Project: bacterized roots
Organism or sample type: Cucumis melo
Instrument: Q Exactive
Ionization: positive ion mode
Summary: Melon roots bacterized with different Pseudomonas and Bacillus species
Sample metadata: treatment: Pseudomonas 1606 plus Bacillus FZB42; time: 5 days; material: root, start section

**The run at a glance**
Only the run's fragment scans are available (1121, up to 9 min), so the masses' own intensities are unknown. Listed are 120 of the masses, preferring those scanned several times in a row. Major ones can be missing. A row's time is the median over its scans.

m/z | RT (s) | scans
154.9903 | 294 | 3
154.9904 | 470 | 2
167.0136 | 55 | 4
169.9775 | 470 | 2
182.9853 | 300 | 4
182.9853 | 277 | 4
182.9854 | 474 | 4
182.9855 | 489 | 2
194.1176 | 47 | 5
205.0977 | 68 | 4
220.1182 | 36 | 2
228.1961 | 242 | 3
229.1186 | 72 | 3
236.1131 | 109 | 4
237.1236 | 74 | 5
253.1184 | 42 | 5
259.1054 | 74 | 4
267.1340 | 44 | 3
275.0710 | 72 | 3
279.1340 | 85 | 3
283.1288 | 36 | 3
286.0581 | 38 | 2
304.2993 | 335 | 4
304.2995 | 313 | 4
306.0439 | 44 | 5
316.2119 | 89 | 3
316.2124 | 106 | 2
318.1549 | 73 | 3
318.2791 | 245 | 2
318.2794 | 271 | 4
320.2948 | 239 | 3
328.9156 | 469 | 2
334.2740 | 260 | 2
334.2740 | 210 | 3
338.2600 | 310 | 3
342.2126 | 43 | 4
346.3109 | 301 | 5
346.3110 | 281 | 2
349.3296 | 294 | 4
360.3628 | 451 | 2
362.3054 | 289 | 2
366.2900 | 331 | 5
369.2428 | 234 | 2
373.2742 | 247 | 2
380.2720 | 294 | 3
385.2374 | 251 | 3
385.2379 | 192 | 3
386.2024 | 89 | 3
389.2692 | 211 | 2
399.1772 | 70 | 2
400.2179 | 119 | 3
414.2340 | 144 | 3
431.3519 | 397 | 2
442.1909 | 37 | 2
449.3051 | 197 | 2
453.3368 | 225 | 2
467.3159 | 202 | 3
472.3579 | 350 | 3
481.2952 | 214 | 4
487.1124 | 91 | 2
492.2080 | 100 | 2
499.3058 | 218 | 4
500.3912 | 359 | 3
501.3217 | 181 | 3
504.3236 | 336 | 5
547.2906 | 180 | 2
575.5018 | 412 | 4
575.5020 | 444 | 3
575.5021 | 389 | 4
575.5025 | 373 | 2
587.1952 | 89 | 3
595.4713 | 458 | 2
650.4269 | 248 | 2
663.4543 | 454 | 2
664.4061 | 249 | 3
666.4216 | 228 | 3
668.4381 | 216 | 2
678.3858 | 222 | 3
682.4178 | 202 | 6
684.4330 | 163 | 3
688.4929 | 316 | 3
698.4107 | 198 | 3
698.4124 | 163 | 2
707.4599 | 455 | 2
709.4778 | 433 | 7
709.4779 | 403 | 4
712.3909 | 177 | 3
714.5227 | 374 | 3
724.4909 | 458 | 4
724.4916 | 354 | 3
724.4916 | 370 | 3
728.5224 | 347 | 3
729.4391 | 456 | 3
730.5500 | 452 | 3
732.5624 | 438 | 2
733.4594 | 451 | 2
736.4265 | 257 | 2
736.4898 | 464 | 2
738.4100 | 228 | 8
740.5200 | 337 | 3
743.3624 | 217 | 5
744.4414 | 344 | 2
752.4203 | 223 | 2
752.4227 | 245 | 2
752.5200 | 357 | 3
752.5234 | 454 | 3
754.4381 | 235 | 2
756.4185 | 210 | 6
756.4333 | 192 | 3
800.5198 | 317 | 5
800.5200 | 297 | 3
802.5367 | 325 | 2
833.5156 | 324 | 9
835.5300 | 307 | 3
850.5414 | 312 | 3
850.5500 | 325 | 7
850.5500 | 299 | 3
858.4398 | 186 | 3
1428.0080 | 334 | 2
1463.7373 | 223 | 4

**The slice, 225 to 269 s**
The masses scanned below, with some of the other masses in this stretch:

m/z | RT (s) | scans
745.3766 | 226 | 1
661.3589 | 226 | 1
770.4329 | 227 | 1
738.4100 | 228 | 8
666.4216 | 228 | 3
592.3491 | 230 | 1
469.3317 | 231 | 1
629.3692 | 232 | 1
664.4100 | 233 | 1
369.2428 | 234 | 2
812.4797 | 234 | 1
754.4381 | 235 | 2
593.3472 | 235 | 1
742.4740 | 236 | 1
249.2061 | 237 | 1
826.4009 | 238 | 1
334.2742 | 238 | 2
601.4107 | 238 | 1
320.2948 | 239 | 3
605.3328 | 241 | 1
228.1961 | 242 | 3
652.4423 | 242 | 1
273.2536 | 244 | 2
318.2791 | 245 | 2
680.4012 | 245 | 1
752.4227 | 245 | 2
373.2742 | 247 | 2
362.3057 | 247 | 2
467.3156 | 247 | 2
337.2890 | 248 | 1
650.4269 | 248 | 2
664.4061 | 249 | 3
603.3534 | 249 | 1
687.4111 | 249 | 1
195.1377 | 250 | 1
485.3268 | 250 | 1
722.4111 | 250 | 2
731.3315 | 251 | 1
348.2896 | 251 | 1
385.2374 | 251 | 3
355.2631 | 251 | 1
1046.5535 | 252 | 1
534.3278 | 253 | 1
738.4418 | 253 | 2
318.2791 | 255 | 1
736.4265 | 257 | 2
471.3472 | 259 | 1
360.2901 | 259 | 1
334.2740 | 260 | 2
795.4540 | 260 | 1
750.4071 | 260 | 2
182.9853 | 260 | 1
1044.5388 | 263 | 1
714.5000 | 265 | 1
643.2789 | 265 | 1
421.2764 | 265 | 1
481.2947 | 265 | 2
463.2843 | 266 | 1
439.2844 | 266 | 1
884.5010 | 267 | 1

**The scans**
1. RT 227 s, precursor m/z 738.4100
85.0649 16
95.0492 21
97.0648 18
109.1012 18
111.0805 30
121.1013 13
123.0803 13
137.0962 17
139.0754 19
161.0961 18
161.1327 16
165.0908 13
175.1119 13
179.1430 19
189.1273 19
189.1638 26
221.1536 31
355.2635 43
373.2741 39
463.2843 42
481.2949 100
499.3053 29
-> [M+NH4]+ of C38H56O13; a weak lead is Cucurbitacin B 2-O-beta-D-glucoside, CC(=O)OC(C)(C)C=CC(=O)C(C)(O)C1C(O)CC2(C)C3CC=C4C(CC(OC5OC(CO)C(O)C(O)C5O)C(=O)C4(C)C)C3(C)C(=O)CC12C or something close to it. Likely class: Steroids and steroid derivatives. This scan alone may not settle the call.
Ranked candidates for C38H56O13 [M+NH4]+:
  0.26 Cucurbitacin B 2-O-beta-D-glucoside, CC(=O)OC(C)(C)C=CC(=O)C(C)(O)C1C(O)CC2(C)C3CC=C4C(CC(OC5OC(CO)C(O)C(O)C5O)C(=O)C4(C)C)C3(C)C(=O)CC12C
  0.03 CC(=O)OC(C)(C)C=CC(=O)C(C)(O)C1C(OC2OC(CO)C(O)C(O)C2O)CC2(C)C3CC=C4C(CC(O)C(=O)C4(C)C)C3(C)C(=O)CC12C
  0.71 other
Peaks:
  85.0649 C5H9O+
  95.0492 C6H7O+
  97.0648 C6H9O+
  109.1012 C8H13+
  111.0805 C7H11O+
  123.0803 C8H11O+
  137.0962 C9H13O+
  139.0754 C8H11O2+
  161.0961 C11H13O+
  161.1327 C12H17+
  165.0908 C10H13O2+
  175.1119 C12H15O+
  179.1430 C12H19O+
  189.1273 C13H17O+
  189.1638 C14H21+
  221.1536 C14H21O2+
  355.2635 C24H35O2+
  373.2741 C24H37O3+
  481.2949 C30H41O5+
  499.3053 C30H43O6+

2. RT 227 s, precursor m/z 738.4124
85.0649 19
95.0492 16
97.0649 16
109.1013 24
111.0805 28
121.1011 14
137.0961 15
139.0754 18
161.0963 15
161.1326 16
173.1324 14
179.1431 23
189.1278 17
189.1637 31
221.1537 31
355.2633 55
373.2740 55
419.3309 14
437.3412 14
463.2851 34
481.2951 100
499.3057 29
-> Small ions: 173.1324 C13H17+, 161.1326 C12H17+, 137.0961 C9H13O+, 111.0805 C7H11O+, 109.1013 C8H13+, 97.0649 C6H9O+, 95.0492 C6H7O+, 85.0649 C5H9O+. Candidate ion formulas, none certain: C44H56N3O7+ 0.08.

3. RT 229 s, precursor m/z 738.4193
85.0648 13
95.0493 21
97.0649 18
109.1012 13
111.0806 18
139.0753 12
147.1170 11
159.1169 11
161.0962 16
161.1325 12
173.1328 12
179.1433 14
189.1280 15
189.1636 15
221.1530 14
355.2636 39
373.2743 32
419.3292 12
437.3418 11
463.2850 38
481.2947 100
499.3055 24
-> Small ions: 173.1328 C13H17+, 161.1325 C12H17+, 159.1169 C12H15+, 147.1170 C11H15+, 111.0806 C7H11O+, 109.1012 C8H13+, 97.0649 C6H9O+, 95.0493 C6H7O+, 85.0648 C5H9O+. Candidate ion formulas, none certain: C40H61NNaO10+ 0.09.

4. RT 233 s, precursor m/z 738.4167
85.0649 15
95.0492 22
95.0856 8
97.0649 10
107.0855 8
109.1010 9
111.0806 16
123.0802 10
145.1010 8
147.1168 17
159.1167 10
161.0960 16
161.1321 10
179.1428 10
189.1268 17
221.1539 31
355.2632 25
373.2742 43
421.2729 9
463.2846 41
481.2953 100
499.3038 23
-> Small ions: 161.1321 C12H17+, 159.1167 C12H15+, 147.1168 C11H15+, 145.1010 C11H13+, 123.0802 C8H11O+, 111.0806 C7H11O+, 109.1010 C8H13+, 107.0855 C8H11+, 97.0649 C6H9O+, 95.0856 C7H11+, 95.0492 C6H7O+, 85.0649 C5H9O+.

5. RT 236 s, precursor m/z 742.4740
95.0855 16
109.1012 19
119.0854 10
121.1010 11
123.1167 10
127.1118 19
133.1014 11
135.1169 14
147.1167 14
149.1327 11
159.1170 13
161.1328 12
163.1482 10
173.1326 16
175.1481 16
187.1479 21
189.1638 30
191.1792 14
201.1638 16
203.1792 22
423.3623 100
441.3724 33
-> Ion C39H68NO12+, likely [M+NH4]+ of C39H64O12; structure open.
Peaks:
  95.0855 C7H11+
  109.1012 C8H13+
  119.0854 C9H11+
  123.1167 C9H15+
  127.1118 C8H15O+
  133.1014 C10H13+
  135.1169 C10H15+
  147.1167 C11H15+
  149.1327 C11H17+
  159.1170 C12H15+
  161.1328 C12H17+
  163.1482 C12H19+
  173.1326 C13H17+
  175.1481 C13H19+
  187.1479 C14H19+
  189.1638 C14H21+
  191.1792 C14H23+
  201.1638 C15H21+
  203.1792 C15H23+
  423.3623 C30H47O+
  441.3724 C30H49O2+

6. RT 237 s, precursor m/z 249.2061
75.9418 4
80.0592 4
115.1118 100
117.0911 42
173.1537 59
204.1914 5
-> Ion C13H29O4+, likely [M+H]+ of C13H28O4; structure open. Likely class: Organooxygen compounds.
Peaks:
  115.1118 C7H15O+
  117.0911 C6H13O2+
  173.1537 C10H21O2+ loss of C3H8O2

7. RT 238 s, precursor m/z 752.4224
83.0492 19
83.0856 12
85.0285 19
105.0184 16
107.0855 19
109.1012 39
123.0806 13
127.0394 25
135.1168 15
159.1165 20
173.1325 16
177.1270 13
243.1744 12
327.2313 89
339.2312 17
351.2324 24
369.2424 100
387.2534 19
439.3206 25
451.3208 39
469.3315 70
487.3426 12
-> Ion C39H62NO13+, likely [M+NH4]+ of C39H58O13; structure open. This scan alone may not settle the call.
Peaks:
  83.0492 C5H7O+
  83.0856 C6H11+
  85.0285 C4H5O2+
  105.0184 C3H5O4+
  107.0855 C8H11+
  109.1012 C8H13+
  123.0806 C8H11O+
  127.0394 C6H7O3+
  135.1168 C10H15+
  159.1165 C12H15+
  173.1325 C13H17+
  177.1270 C12H17O+
  243.1744 C17H23O+
  327.2313 C22H31O2+
  339.2312 C23H31O2+
  351.2324 C24H31O2+
  369.2424 C24H33O3+
  387.2534 C24H35O4+
  439.3206 C29H43O3+
  451.3208 C30H43O3+
  469.3315 C30H45O4+
  487.3426 C30H47O5+

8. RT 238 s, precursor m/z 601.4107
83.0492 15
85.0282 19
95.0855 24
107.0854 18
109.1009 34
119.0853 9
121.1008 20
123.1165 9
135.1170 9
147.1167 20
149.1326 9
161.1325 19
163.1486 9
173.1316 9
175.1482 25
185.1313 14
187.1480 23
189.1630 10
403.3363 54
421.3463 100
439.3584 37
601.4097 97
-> The ion is C36H57O7+.
Peaks:
  83.0492 C5H7O+
  85.0282 C4H5O2+
  95.0855 C7H11+
  107.0854 C8H11+
  109.1009 C8H13+
  119.0853 C9H11+
  123.1165 C9H15+
  135.1170 C10H15+
  147.1167 C11H15+
  149.1326 C11H17+
  161.1325 C12H17+
  163.1486 C12H19+
  173.1316 C13H17+
  175.1482 C13H19+
  187.1480 C14H19+
  189.1630 C14H21+
  403.3363 C30H43+
  421.3463 C30H45O+
  439.3584 C30H47O2+
  601.4097 C36H57O7+ (precursor)

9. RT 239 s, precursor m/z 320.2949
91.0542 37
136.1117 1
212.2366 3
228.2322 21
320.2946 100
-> Ion C21H38NO+, likely [M]+ of C21H38NO; structure open. Likely class: Benzene and substituted derivatives.
Peaks:
  91.0542 C7H7+
  212.2366 C14H30N+
  228.2322 C14H30NO+ loss of C7H8
  320.2946 C21H38NO+ (precursor)

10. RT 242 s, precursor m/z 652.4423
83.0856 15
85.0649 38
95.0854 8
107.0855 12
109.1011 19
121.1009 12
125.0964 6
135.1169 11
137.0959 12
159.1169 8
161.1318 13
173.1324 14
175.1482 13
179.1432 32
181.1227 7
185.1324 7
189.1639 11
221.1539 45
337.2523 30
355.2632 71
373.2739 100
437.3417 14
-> Ion C36H62NO9+, likely [M+NH4]+ of C36H58O9; structure open.
Ranked candidates for C36H58O9 [M+NH4]+:
  0.11 C=C(C)C=CCC(C)(O)C1CCC2(C)C1C(OC1OC(CO)C(O)C(O)C1O)CC1C(C)(CCC(=O)O)C(C(=C)C)CCC12C
  0.89 other
Peaks:
  83.0856 C6H11+
  85.0649 C5H9O+
  95.0854 C7H11+
  107.0855 C8H11+
  109.1011 C8H13+
  125.0964 C8H13O+
  135.1169 C10H15+
  137.0959 C9H13O+
  159.1169 C12H15+
  161.1318 C12H17+
  173.1324 C13H17+
  175.1482 C13H19+
  179.1432 C12H19O+
  181.1227 C11H17O2+
  185.1324 C14H17+
  189.1639 C14H21+
  221.1539 C14H21O2+
  337.2523 C24H33O+
  355.2632 C24H35O2+
  373.2739 C24H37O3+

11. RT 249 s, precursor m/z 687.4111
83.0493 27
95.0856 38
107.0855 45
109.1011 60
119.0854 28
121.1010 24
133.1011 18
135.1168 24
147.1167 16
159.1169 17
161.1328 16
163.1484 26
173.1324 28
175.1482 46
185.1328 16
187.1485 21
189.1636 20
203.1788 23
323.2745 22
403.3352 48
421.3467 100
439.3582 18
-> The ion is C39H59O10+.
Peaks:
  83.0493 C5H7O+
  95.0856 C7H11+
  107.0855 C8H11+
  109.1011 C8H13+
  119.0854 C9H11+
  133.1011 C10H13+
  135.1168 C10H15+
  147.1167 C11H15+
  159.1169 C12H15+
  161.1328 C12H17+
  163.1484 C12H19+
  173.1324 C13H17+
  175.1482 C13H19+
  185.1328 C14H17+
  187.1485 C14H19+
  189.1636 C14H21+
  203.1788 C15H23+
  323.2745 C24H35+
  403.3352 C30H43+
  421.3467 C30H45O+
  439.3582 C30H47O2+

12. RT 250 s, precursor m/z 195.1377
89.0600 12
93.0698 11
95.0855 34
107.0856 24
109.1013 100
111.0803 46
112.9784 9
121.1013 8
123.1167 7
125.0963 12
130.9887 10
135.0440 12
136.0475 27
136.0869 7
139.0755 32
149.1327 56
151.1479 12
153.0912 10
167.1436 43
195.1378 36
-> The ion is C12H19O2+.
Peaks:
  93.0698 C7H9+
  95.0855 C7H11+
  107.0856 C8H11+ loss of C4H8O2
  109.1013 C8H13+ loss of C4H6O2
  111.0803 C7H11O+ loss of C5H8O
  123.1167 C9H15+ loss of C3H4O2
  125.0963 C8H13O+ loss of C4H6O
  139.0755 C8H11O2+ loss of C4H8
  149.1327 C11H17+ loss of CH2O2
  151.1479 C11H19+ loss of CO2
  153.0912 C9H13O2+ loss of C3H6
  167.1436 C11H19O+ loss of CO
  195.1378 C12H19O2+ (precursor)

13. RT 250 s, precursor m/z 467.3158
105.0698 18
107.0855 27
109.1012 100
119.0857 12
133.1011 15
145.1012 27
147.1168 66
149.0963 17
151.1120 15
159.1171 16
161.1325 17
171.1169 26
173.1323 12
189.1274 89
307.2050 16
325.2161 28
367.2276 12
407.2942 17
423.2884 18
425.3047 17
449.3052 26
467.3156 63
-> The ion is C30H43O4+.
Peaks:
  105.0698 C8H9+
  107.0855 C8H11+
  109.1012 C8H13+
  119.0857 C9H11+
  133.1011 C10H13+
  145.1012 C11H13+
  147.1168 C11H15+
  149.0963 C10H13O+
  151.1120 C10H15O+
  159.1171 C12H15+
  161.1325 C12H17+
  171.1169 C13H15+
  173.1323 C13H17+
  189.1274 C13H17O+
  307.2050 C22H27O+
  325.2161 C22H29O2+
  367.2276 C24H31O3+
  407.2942 C28H39O2+ loss of C2H4O2
  423.2884 C28H39O3+ loss of C2H4O
  425.3047 C28H41O3+ loss of C2H2O
  449.3052 C30H41O3+ loss of H2O
  467.3156 C30H43O4+ (precursor)

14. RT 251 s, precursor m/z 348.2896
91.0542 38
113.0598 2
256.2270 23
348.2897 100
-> The ion is C22H38NO2+.
Peaks:
  91.0542 C7H7+
  113.0598 C6H9O2+
  256.2270 C15H30NO2+ loss of C7H8
  348.2897 C22H38NO2+ (precursor)

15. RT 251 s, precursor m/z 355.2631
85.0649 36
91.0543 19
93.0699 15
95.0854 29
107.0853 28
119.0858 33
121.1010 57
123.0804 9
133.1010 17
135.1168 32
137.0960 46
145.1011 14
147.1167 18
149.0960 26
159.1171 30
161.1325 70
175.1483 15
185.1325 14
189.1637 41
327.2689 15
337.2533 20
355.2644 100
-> The ion is C24H35O2+. Likely class: Steroids and steroid derivatives.
Peaks:
  85.0649 C5H9O+
  91.0543 C7H7+
  93.0699 C7H9+
  95.0854 C7H11+
  107.0853 C8H11+
  119.0858 C9H11+
  123.0804 C8H11O+
  133.1010 C10H13+
  135.1168 C10H15+
  137.0960 C9H13O+
  145.1011 C11H13+
  147.1167 C11H15+
  149.0960 C10H13O+
  159.1171 C12H15+
  161.1325 C12H17+
  175.1483 C13H19+
  185.1325 C14H17+
  189.1637 C14H21+
  327.2689 C23H35O+ loss of CO
  337.2533 C24H33O+ loss of H2O
  355.2644 C24H35O2+ (precursor)

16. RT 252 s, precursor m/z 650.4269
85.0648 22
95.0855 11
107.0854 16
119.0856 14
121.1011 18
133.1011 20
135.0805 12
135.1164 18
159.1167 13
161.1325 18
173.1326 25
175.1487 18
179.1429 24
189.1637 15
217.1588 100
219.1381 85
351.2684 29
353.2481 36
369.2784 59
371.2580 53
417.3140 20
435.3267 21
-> Ion C36H60NO9+, likely [M+NH4]+ of C36H56O9; structure open.
Peaks:
  85.0648 C5H9O+
  95.0855 C7H11+
  107.0854 C8H11+
  119.0856 C9H11+
  133.1011 C10H13+
  135.0805 C9H11O+
  135.1164 C10H15+
  159.1167 C12H15+
  161.1325 C12H17+
  173.1326 C13H17+
  175.1487 C13H19+
  179.1429 C12H19O+
  189.1637 C14H21+
  217.1588 C15H21O+
  219.1381 C14H19O2+
  351.2684 C25H35O+
  353.2481 C24H33O2+
  369.2784 C25H37O2+
  371.2580 C24H35O3+

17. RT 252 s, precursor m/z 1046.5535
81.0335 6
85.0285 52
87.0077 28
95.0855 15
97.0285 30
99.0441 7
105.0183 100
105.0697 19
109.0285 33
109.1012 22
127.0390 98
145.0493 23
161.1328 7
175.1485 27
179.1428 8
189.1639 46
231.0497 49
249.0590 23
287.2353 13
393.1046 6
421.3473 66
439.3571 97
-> Ion C51H84NO21+, likely [M+NH4]+ of C51H80O21; structure open.
Peaks:
  81.0335 C5H5O+
  85.0285 C4H5O2+
  87.0077 C3H3O3+
  95.0855 C7H11+
  97.0285 C5H5O2+
  99.0441 C5H7O2+
  105.0183 C3H5O4+
  105.0697 C8H9+
  109.0285 C6H5O2+
  109.1012 C8H13+
  127.0390 C6H7O3+
  145.0493 C6H9O4+
  161.1328 C12H17+
  175.1485 C13H19+
  179.1428 C12H19O+
  189.1639 C14H21+
  231.0497 C9H11O7+
  421.3473 C30H45O+
  439.3571 C30H47O2+

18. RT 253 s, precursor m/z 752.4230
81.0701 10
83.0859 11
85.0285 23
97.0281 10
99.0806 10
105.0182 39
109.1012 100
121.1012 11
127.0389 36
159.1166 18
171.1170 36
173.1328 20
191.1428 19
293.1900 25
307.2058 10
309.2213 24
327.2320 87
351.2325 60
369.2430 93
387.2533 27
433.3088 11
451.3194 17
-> Ion C39H62NO13+, likely [M+NH4]+ of C39H58O13; structure open.
Peaks:
  81.0701 C6H9+
  83.0859 C6H11+
  85.0285 C4H5O2+
  97.0281 C5H5O2+
  99.0806 C6H11O+
  105.0182 C3H5O4+
  109.1012 C8H13+
  127.0389 C6H7O3+
  159.1166 C12H15+
  171.1170 C13H15+
  173.1328 C13H17+
  191.1428 C13H19O+
  293.1900 C21H25O+
  307.2058 C22H27O+
  309.2213 C22H29O+
  327.2320 C22H31O2+
  351.2325 C24H31O2+
  369.2430 C24H33O3+
  387.2533 C24H35O4+
  433.3088 C30H41O2+
  451.3194 C30H43O3+

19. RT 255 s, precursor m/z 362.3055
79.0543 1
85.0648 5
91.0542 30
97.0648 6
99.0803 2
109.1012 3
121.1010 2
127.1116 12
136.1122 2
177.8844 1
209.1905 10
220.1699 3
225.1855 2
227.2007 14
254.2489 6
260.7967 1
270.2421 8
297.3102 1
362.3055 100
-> The ion is C23H40NO2+. Likely class: Benzene and substituted derivatives.
Peaks:
  79.0543 C6H7+
  85.0648 C5H9O+
  91.0542 C7H7+
  97.0648 C6H9O+
  99.0803 C6H11O+
  109.1012 C8H13+
  127.1116 C8H15O+
  136.1122 C9H14N+
  209.1905 C14H25O+
  220.1699 C14H22NO+
  225.1855 C14H25O2+
  227.2007 C14H27O2+
  254.2489 C16H32NO+
  270.2421 C16H32NO2+ loss of C7H8
  362.3055 C23H40NO2+ (precursor)

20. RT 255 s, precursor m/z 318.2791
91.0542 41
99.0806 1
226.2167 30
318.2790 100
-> The ion is C21H36NO+.
Peaks:
  91.0542 C7H7+
  226.2167 C14H28NO+ loss of C7H8
  318.2790 C21H36NO+ (precursor)

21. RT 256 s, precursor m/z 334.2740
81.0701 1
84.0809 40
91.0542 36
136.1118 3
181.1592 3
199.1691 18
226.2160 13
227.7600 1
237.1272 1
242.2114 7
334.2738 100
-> Ion C21H36NO2+, likely [M]+ of C21H36NO2; structure open.
Peaks:
  84.0809 C5H10N+
  91.0542 C7H7+
  136.1118 C9H14N+
  181.1592 C12H21O+
  199.1691 C12H23O2+
  226.2160 C14H28NO+
  242.2114 C14H28NO2+ loss of C7H8
  334.2738 C21H36NO2+ (precursor)

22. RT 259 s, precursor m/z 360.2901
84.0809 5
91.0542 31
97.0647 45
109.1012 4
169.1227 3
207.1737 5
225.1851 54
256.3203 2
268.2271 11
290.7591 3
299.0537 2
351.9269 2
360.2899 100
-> The ion is C23H38NO2+. Likely class: Benzene and substituted derivatives.
Peaks:
  84.0809 C5H10N+
  91.0542 C7H7+
  97.0647 C6H9O+
  109.1012 C8H13+
  169.1227 C10H17O2+
  207.1737 C14H23O+
  225.1851 C14H25O2+
  268.2271 C16H30NO2+ loss of C7H8
  360.2899 C23H38NO2+ (precursor)

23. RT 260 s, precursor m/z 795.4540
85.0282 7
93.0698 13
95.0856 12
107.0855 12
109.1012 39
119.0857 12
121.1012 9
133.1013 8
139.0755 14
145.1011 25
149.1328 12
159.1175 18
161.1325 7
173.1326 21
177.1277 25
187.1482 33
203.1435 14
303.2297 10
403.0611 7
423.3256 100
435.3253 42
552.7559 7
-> The ion is C42H67O14+.
Peaks:
  85.0282 C4H5O2+
  93.0698 C7H9+
  95.0856 C7H11+
  107.0855 C8H11+
  109.1012 C8H13+
  119.0857 C9H11+
  133.1013 C10H13+
  139.0755 C8H11O2+
  145.1011 C11H13+
  149.1328 C11H17+
  159.1175 C12H15+
  161.1325 C12H17+
  173.1326 C13H17+
  177.1277 C12H17O+
  187.1482 C14H19+
  203.1435 C14H19O+
  423.3256 C29H43O2+
  435.3253 C30H43O2+

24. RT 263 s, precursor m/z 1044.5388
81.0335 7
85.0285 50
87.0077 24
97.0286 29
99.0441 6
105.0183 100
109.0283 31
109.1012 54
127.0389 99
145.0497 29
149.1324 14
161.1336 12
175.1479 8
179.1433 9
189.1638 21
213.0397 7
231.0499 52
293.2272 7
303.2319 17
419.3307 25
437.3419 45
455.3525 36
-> Ion C51H82NO21+, likely [M+NH4]+ of C51H78O21; structure open.
Peaks:
  81.0335 C5H5O+
  85.0285 C4H5O2+
  87.0077 C3H3O3+
  97.0286 C5H5O2+
  99.0441 C5H7O2+
  105.0183 C3H5O4+
  109.0283 C6H5O2+
  109.1012 C8H13+
  127.0389 C6H7O3+
  145.0497 C6H9O4+
  149.1324 C11H17+
  175.1479 C13H19+
  179.1433 C12H19O+
  189.1638 C14H21+
  213.0397 C9H9O6+
  231.0499 C9H11O7+
  293.2272 C22H29+
  303.2319 C20H31O2+
  419.3307 C30H43O+
  437.3419 C30H45O2+
  455.3525 C30H47O3+

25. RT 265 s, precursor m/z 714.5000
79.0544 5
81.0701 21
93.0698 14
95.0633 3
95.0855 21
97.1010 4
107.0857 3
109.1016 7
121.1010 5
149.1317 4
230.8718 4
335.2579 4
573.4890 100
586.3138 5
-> Small ions: 109.1016 C8H13+, 95.0855 C7H11+, 93.0698 C7H9+, 81.0701 C6H9+.

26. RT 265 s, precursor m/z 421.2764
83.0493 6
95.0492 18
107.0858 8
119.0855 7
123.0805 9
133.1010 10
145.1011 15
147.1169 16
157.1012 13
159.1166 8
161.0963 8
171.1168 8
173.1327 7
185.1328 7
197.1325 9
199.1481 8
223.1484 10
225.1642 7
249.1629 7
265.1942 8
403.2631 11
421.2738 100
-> The ion is C28H37O3+.
Peaks:
  83.0493 C5H7O+
  95.0492 C6H7O+
  107.0858 C8H11+
  119.0855 C9H11+
  123.0805 C8H11O+
  133.1010 C10H13+
  145.1011 C11H13+
  147.1169 C11H15+
  157.1012 C12H13+
  159.1166 C12H15+
  161.0963 C11H13O+
  171.1168 C13H15+
  173.1327 C13H17+
  185.1328 C14H17+
  197.1325 C15H17+
  199.1481 C15H19+
  223.1484 C17H19+
  225.1642 C17H21+
  249.1629 C19H21+
  265.1942 C20H25+
  403.2631 C28H35O2+ loss of H2O
  421.2738 C28H37O3+ (precursor)

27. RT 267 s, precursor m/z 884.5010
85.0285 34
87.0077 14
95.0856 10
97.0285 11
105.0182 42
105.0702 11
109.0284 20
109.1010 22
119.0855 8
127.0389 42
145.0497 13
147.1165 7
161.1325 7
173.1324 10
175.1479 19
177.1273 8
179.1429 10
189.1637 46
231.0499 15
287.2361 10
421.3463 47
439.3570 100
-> Ion C45H74NO16+, likely [M+NH4]+ of C45H70O16; structure open.
Peaks:
  85.0285 C4H5O2+
  87.0077 C3H3O3+
  95.0856 C7H11+
  97.0285 C5H5O2+
  105.0182 C3H5O4+
  105.0702 C8H9+
  109.0284 C6H5O2+
  109.1010 C8H13+
  119.0855 C9H11+
  127.0389 C6H7O3+
  145.0497 C6H9O4+
  147.1165 C11H15+
  161.1325 C12H17+
  173.1324 C13H17+
  175.1479 C13H19+
  177.1273 C12H17O+
  179.1429 C12H19O+
  189.1637 C14H21+
  231.0499 C9H11O7+
  287.2361 C20H31O+
  421.3463 C30H45O+
  439.3570 C30H47O2+

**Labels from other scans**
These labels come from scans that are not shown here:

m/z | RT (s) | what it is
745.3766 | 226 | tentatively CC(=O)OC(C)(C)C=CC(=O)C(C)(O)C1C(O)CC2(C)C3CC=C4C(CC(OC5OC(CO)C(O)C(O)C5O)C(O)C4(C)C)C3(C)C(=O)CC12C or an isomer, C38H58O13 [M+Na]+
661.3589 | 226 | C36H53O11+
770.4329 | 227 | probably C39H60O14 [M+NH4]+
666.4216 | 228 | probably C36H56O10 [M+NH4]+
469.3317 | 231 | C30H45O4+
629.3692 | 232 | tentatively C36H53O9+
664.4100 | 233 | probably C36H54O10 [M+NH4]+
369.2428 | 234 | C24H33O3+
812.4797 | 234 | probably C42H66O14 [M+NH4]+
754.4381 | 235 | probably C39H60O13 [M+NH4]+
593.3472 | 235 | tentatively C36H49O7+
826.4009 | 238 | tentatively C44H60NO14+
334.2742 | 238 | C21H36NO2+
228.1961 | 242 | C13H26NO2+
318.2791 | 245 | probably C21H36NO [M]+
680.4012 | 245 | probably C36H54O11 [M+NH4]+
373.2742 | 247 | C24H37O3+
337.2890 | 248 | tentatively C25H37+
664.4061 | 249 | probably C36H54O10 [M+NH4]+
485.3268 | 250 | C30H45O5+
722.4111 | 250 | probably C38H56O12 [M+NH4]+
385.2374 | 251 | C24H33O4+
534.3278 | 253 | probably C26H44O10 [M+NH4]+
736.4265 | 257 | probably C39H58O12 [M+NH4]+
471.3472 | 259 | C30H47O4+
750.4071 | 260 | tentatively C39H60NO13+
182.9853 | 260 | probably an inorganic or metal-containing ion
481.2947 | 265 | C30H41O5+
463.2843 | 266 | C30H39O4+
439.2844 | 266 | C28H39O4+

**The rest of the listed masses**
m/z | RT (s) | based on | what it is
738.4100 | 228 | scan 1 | tentatively Cucurbitacin B 2-O-beta-D-glucoside or an isomer, C38H56O13 [M+NH4]+
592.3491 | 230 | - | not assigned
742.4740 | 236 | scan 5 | probably C39H64O12 [M+NH4]+
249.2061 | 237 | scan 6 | probably C13H28O4 [M+H]+
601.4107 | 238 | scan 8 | C36H57O7+
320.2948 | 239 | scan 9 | probably C21H38NO [M]+
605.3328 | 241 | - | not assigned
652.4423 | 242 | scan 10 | probably C36H58O9 [M+NH4]+
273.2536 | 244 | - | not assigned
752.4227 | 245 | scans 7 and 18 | probably C39H58O13 [M+NH4]+
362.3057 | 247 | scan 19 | C23H40NO2+
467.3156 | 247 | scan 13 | C30H43O4+
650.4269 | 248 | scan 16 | probably C36H56O9 [M+NH4]+
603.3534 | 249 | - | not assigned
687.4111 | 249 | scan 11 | C39H59O10+
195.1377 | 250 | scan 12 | C12H19O2+
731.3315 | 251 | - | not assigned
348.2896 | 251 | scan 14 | C22H38NO2+
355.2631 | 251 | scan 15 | C24H35O2+
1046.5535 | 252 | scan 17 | probably C51H80O21 [M+NH4]+
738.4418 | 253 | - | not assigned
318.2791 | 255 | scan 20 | C21H36NO+
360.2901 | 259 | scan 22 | C23H38NO2+
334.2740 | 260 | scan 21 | probably C21H36NO2 [M]+
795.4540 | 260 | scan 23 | C42H67O14+
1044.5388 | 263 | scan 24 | probably C51H78O21 [M+NH4]+
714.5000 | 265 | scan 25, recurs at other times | not assigned (perhaps background, or a peak's tail)
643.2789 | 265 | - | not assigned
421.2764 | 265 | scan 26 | C28H37O3+
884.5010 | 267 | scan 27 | probably C45H70O16 [M+NH4]+